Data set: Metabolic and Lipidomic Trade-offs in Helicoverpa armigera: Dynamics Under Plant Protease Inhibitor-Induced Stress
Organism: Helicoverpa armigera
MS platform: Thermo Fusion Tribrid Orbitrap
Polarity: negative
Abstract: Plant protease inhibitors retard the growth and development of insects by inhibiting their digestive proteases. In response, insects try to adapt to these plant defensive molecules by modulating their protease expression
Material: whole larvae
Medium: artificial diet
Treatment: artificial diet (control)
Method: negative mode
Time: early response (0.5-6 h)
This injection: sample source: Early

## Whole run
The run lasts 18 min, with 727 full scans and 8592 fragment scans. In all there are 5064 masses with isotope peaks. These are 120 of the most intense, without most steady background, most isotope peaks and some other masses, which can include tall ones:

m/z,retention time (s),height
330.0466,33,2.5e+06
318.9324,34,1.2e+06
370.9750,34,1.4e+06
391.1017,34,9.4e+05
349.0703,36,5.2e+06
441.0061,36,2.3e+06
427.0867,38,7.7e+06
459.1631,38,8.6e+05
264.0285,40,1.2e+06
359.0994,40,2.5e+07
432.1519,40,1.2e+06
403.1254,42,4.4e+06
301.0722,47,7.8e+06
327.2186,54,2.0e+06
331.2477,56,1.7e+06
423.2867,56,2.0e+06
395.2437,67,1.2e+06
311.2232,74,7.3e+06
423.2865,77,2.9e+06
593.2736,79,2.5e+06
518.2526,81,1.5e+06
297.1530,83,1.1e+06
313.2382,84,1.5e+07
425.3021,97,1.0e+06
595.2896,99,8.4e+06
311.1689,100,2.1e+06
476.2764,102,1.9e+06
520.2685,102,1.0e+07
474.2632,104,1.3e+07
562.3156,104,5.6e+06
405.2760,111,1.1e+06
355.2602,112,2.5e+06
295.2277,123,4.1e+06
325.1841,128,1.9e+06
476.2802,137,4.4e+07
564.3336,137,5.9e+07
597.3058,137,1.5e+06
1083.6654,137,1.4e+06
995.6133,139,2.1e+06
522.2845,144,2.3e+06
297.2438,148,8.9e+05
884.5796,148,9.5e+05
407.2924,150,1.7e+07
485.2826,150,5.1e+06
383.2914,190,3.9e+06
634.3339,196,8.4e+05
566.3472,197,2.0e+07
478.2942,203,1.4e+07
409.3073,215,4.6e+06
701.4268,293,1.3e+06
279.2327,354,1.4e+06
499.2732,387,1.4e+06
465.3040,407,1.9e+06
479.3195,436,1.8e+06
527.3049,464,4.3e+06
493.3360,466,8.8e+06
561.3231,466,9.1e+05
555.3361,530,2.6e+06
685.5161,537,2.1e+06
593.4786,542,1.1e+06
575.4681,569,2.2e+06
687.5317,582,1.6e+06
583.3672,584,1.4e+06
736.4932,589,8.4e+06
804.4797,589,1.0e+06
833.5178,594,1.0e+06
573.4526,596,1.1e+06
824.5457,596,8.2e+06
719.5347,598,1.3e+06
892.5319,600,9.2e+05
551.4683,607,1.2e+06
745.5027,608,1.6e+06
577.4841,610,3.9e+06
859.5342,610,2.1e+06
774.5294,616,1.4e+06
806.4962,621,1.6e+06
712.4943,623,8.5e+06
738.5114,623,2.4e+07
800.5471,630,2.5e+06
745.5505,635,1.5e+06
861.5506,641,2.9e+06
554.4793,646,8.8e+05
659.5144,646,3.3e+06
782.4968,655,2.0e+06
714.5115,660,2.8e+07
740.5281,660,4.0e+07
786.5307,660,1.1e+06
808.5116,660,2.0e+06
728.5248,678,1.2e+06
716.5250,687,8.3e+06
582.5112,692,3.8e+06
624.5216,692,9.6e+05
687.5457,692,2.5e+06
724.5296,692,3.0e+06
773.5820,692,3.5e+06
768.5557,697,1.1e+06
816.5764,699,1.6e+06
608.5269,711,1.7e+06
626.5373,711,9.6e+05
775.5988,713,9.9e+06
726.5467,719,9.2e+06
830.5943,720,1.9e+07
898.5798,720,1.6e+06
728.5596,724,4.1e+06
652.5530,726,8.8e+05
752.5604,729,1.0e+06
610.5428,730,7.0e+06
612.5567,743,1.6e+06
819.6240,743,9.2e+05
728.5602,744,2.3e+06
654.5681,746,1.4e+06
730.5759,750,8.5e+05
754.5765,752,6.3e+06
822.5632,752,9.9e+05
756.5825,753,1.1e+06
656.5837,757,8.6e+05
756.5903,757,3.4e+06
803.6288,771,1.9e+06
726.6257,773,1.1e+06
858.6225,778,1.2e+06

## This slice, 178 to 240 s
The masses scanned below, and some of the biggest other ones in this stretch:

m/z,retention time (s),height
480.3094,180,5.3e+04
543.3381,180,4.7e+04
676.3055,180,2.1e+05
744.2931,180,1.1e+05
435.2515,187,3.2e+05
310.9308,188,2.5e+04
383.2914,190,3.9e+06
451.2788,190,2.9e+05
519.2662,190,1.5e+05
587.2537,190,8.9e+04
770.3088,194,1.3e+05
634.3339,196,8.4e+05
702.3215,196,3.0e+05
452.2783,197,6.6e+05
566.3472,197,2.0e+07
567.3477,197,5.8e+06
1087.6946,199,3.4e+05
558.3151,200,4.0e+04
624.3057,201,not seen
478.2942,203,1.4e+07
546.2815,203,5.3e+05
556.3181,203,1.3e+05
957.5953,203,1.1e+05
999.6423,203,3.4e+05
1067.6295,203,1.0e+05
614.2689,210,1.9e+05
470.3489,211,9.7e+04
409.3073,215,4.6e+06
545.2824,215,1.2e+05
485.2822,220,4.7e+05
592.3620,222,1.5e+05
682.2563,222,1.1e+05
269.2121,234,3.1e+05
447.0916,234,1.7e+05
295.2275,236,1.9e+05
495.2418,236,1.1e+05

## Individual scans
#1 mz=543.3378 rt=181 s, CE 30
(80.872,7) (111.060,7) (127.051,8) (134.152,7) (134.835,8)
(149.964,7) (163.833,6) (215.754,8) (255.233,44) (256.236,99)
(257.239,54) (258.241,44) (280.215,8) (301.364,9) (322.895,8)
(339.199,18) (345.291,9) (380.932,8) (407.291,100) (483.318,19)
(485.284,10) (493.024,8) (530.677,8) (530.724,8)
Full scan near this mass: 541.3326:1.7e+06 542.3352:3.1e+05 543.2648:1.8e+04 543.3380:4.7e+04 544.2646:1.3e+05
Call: Neutral losses: C2H4O2 to 483.318. Formula: undetermined. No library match.

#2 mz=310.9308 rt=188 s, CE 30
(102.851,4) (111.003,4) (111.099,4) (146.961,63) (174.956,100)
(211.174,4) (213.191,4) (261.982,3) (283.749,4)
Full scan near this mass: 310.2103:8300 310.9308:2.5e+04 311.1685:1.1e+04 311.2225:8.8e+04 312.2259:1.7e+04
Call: Likely inorganic or metal-containing ion. The spectrum may be mixed.

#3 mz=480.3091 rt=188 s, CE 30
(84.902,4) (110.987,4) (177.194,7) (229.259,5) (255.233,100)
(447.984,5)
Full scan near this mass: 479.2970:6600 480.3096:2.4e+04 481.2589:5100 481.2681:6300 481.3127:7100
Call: Tentative composition C23H47NO7P-.
Annotated peaks:
m/z 255.233 C16H31O2-
Candidates for C23H48NO7P [M-H]-, with the chance of each:
0.10 CCCCCCCCCCCCCCCC(=O)OCC(O)COP(=O)(O)OCCN(C)C
0.06 CCCCCCCCCCCCCCCC(=O)OC(COCC)COP(=O)(O)OCCN
0.84 something else

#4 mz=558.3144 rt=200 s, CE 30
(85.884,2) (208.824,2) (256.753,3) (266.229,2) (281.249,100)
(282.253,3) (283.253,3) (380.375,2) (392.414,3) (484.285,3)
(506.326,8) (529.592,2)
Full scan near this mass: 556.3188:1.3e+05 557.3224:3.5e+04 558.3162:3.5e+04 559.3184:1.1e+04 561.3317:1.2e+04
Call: Likely the lipid LPC 18:1 (C26H52NO7P, [M+Cl]-). The selected precursor is its M+2 isotope peak.

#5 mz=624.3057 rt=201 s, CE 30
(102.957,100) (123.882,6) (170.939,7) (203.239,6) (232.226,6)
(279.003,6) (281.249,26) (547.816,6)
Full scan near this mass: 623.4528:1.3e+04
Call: Tentative composition C27H53ClNNaO9P-. This ion alone may not settle the call.
Annotated peaks:
m/z 281.249 C18H33O2-

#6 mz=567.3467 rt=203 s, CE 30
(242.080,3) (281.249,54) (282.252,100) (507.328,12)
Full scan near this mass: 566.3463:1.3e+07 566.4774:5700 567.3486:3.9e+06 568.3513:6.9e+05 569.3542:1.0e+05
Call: Tentative composition C27H53NO9P-. The selected precursor is its M+1 isotope peak.

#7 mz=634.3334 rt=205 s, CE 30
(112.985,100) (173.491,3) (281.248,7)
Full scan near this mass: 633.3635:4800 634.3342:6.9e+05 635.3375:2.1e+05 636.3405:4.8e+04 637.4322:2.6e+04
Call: Ion formula C28H54NNaO11P-; adduct and structure open. This ion alone may not settle the call.
Annotated peaks:
m/z 281.248 C18H33O2-
m/z 112.985 C2H2NaO4-

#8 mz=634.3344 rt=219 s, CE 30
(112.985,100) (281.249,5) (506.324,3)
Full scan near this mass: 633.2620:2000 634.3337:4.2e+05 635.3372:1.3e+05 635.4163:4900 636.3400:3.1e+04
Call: Tentative composition C28H54NNaO11P-. This ion alone may not settle the call.
Annotated peaks:
m/z 281.249 C18H33O2-
m/z 112.985 C2H2NaO4-

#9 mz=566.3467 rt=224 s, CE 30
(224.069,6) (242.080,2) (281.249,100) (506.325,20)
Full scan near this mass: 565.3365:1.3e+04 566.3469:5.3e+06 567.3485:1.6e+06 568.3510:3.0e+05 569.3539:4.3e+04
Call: Likely formula C26H52NO7P ([M+HCOO]-, ion C27H53NO9P-). Likely class: Glycerophospholipids.
Annotated peaks:
m/z 506.325 C25H49NO7P- (loss of C2H4O2)
m/z 281.249 C18H33O2-
m/z 224.069 C7H15NO5P-

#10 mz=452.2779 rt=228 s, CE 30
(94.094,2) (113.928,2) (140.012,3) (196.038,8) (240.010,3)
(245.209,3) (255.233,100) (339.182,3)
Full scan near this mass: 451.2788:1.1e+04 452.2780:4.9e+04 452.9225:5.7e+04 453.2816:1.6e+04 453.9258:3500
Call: LPE 16:0, C21H44NO7P, [M-H]-; lysophosphatidylethanolamine by its class-specific fragments.
Annotated peaks:
m/z 255.233 C16H31O2-
m/z 196.038 C5H11NO5P-

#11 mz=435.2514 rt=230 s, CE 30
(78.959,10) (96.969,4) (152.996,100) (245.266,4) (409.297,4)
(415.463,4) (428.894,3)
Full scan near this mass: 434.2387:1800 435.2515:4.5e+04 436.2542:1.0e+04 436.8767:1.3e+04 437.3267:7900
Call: Ion formula C21H40O7P-; adduct and structure open. Likely class: Glycerophospholipids. Possibly formed in the source.
Annotated peaks:
m/z 152.996 C3H6O5P-
m/z 78.959 O3P-

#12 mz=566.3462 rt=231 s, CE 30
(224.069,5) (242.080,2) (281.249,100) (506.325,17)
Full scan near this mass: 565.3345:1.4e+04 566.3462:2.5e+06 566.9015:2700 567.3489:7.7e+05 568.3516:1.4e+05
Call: Likely formula C26H52NO7P ([M+HCOO]-, ion C27H53NO9P-). Likely class: Glycerophospholipids.
Annotated peaks:
m/z 506.325 C25H49NO7P- (loss of C2H4O2)
m/z 281.249 C18H33O2-
m/z 224.069 C7H15NO5P-

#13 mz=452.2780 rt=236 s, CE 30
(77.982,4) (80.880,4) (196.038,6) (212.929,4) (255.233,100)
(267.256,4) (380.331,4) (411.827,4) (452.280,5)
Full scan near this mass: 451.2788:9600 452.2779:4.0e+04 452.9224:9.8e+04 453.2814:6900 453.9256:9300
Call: Level 3: LPE 16:0 | C21H44NO7P | [M-H]-. The spectrum gives chain length, not branching or attachment site.
Annotated peaks:
m/z 452.280 C21H43NO7P- precursor
m/z 255.233 C16H31O2-
m/z 196.038 C5H11NO5P-

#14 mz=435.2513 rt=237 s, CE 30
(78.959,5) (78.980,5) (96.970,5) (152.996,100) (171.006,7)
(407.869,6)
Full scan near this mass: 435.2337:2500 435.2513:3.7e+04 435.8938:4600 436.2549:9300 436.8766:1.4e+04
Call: Likely formula C21H41O7P ([M-H]-, ion C21H40O7P-). Likely class: Glycerophospholipids.
Annotated peaks:
m/z 171.006 C3H8O6P-
m/z 152.996 C3H6O5P-
m/z 96.970 H2O4P-
m/z 78.959 O3P-

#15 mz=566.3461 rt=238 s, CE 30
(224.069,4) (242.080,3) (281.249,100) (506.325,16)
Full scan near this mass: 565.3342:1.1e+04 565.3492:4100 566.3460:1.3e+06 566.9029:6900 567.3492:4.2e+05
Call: Likely formula C26H52NO7P ([M+HCOO]-, ion C27H53NO9P-). Likely class: Glycerophospholipids.
Annotated peaks:
m/z 506.325 C25H49NO7P- (loss of C2H4O2)
m/z 281.249 C18H33O2-

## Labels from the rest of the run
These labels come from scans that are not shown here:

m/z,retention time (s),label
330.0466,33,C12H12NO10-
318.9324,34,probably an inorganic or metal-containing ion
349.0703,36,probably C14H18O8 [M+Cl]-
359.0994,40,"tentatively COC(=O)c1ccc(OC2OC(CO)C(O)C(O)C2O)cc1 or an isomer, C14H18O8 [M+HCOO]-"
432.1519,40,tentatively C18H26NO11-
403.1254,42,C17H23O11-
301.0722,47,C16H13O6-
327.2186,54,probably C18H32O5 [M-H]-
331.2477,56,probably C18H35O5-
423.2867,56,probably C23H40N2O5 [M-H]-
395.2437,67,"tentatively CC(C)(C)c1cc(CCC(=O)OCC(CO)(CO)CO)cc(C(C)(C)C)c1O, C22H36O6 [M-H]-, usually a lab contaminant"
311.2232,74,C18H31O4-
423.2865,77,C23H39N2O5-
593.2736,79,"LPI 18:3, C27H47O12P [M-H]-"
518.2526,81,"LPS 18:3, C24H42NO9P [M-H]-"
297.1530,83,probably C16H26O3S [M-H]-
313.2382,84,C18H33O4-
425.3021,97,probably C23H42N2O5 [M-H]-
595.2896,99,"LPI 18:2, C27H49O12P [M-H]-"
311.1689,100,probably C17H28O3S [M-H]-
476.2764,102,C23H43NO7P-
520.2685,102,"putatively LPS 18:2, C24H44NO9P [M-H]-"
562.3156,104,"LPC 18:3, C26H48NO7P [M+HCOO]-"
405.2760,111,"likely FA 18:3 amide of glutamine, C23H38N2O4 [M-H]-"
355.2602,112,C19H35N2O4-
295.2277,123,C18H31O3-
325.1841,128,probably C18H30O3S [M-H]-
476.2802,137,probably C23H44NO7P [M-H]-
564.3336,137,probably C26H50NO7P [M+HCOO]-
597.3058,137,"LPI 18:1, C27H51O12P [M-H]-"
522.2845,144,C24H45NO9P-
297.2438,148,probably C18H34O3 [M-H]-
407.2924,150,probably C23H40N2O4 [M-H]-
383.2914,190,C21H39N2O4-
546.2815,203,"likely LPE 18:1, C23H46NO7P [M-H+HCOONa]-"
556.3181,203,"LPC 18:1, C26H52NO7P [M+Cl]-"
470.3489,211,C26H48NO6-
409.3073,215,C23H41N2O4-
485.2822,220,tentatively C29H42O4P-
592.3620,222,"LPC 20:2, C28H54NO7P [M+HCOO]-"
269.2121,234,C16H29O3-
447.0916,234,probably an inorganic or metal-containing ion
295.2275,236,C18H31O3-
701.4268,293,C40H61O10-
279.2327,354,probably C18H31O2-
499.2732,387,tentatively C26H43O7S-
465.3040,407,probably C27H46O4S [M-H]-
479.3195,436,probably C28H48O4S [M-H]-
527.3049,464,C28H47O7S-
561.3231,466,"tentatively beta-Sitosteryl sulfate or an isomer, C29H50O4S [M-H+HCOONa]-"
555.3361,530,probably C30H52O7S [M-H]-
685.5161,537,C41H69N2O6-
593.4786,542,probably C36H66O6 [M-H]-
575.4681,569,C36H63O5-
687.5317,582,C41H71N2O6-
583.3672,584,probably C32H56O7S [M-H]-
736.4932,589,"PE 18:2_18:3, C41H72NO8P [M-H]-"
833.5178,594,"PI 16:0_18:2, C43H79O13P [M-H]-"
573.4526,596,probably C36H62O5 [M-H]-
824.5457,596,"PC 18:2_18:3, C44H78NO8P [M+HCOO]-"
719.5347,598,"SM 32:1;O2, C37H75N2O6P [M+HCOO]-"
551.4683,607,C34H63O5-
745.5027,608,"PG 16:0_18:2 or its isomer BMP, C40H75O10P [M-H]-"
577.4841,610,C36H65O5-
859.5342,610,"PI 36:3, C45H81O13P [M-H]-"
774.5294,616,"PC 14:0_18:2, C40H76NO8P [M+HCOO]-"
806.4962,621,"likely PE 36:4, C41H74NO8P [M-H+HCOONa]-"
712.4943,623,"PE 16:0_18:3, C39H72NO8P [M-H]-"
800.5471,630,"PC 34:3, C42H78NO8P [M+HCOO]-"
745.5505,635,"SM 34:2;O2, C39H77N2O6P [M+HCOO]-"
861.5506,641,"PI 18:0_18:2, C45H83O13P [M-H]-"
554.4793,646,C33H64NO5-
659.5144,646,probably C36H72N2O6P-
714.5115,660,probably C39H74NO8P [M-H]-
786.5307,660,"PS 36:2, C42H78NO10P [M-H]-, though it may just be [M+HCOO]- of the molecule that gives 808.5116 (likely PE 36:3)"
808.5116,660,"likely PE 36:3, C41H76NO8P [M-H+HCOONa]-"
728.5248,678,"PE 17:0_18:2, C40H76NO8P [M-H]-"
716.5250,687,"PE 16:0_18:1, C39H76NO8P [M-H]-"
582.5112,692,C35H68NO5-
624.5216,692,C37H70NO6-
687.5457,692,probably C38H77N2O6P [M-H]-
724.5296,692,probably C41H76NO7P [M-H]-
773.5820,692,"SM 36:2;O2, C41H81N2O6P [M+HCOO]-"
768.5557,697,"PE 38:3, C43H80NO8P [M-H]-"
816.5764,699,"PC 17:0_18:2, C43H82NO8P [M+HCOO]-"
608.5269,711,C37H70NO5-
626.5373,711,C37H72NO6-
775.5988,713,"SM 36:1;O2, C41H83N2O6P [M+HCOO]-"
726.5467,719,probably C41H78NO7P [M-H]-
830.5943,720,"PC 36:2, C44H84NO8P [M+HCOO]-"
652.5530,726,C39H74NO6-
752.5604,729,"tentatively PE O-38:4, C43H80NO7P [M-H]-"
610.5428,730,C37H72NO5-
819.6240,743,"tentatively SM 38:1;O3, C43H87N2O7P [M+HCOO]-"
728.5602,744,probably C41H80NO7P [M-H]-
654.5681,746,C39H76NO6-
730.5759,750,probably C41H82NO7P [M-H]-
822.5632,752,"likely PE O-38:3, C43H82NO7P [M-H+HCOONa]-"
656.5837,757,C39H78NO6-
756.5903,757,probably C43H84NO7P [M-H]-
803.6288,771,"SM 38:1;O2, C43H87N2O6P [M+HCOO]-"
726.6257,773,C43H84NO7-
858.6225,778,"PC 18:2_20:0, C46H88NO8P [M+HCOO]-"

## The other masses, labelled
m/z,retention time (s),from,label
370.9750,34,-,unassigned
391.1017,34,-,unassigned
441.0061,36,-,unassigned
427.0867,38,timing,probably [M+HCOO+HCOONa]- of the molecule that gives 359.0994 (tentatively COC(=O)c1ccc(OC2OC(CO)C(O)C(O)C2O)cc1 or an isomer)
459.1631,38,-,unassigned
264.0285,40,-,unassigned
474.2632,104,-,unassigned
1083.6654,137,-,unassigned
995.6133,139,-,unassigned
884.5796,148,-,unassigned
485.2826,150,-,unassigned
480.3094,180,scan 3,tentatively C23H47NO7P-
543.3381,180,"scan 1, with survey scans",probably an isotope peak of 540.3309
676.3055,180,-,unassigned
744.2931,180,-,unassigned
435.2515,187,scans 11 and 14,probably C21H41O7P [M-H]-
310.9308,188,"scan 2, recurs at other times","probably an inorganic or metal-containing ion (perhaps background, or a peak's tail)"
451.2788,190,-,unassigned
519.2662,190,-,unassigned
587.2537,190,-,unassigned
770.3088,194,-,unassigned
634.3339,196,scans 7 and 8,probably C28H54NNaO11P-
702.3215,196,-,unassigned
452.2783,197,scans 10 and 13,"LPE 16:0, C21H44NO7P [M-H]-"
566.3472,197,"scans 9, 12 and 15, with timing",probably [M+HCOO]- of the molecule that gives 556.3181 (LPC 18:1)
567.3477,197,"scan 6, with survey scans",probably an isotope peak of 566.3472
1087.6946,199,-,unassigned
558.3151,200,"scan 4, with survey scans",probably an isotope peak of 556.3181
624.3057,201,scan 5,"tentatively C27H53ClNNaO9P- (not in the survey scan, so doubtful)"
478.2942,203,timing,probably [M-H]- of the molecule that gives 546.2815 (likely LPE 18:1)
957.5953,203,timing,probably [2M-H]- of the molecule that gives 546.2815 (likely LPE 18:1)
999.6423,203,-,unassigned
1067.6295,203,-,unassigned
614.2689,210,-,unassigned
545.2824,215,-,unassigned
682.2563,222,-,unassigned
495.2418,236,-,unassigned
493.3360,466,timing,probably [M-H]- of the molecule that gives 561.3231 (tentatively beta-Sitosteryl sulfate or an isomer)
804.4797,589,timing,probably [M-H+HCOONa]- of the molecule that gives 736.4932 (PE 18:2_18:3)
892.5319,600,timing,probably [M+HCOO+HCOONa]- of the molecule that gives 824.5457 (PC 18:2_18:3)
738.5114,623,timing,probably [M-H]- of the molecule that gives 806.4962 (likely PE 36:4)
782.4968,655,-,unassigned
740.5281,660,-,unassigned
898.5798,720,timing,probably [M+HCOO+HCOONa]- of the molecule that gives 830.5943 (PC 36:2)
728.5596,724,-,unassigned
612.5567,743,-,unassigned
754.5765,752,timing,probably [M-H]- of the molecule that gives 822.5632 (likely PE O-38:3)
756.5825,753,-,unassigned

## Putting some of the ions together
- At 40 s, 2 masses probably come from one molecule, tentatively COC(=O)c1ccc(OC2OC(CO)C(O)C(O)C2O)cc1 or an isomer (C14H18O8): 359.0994 [M+HCOO]- and 427.0867 [M+HCOO+HCOONa]-.
- At 203 s, 3 masses probably come from one molecule, likely LPE 18:1 (C23H46NO7P): 546.2815 [M-H+HCOONa]-, 478.2942 [M-H]- and 957.5953 [2M-H]-.
- At 203 s, 2 masses probably come from one molecule, LPC 18:1 (C26H52NO7P): 556.3181 [M+Cl]- and 566.3472 [M+HCOO]-.
- At 466 s, 2 masses probably come from one molecule, tentatively beta-Sitosteryl sulfate or an isomer (C29H50O4S): 561.3231 [M-H+HCOONa]- and 493.3360 [M-H]-.
- At 589 s, 2 masses probably come from one molecule, PE 18:2_18:3 (C41H72NO8P): 736.4932 [M-H]- and 804.4797 [M-H+HCOONa]-.
- At 596 s, 2 masses probably come from one molecule, PC 18:2_18:3 (C44H78NO8P): 824.5457 [M+HCOO]- and 892.5319 [M+HCOO+HCOONa]-.
- At 621 s, 2 masses probably come from one molecule, likely PE 36:4 (C41H74NO8P): 806.4962 [M-H+HCOONa]- and 738.5114 [M-H]-.
- At 720 s, 2 masses probably come from one molecule, PC 36:2 (C44H84NO8P): 830.5943 [M+HCOO]- and 898.5798 [M+HCOO+HCOONa]-.
- At 752 s, 2 masses probably come from one molecule, likely PE O-38:3 (C43H82NO7P): 822.5632 [M-H+HCOONa]- and 754.5765 [M-H]-.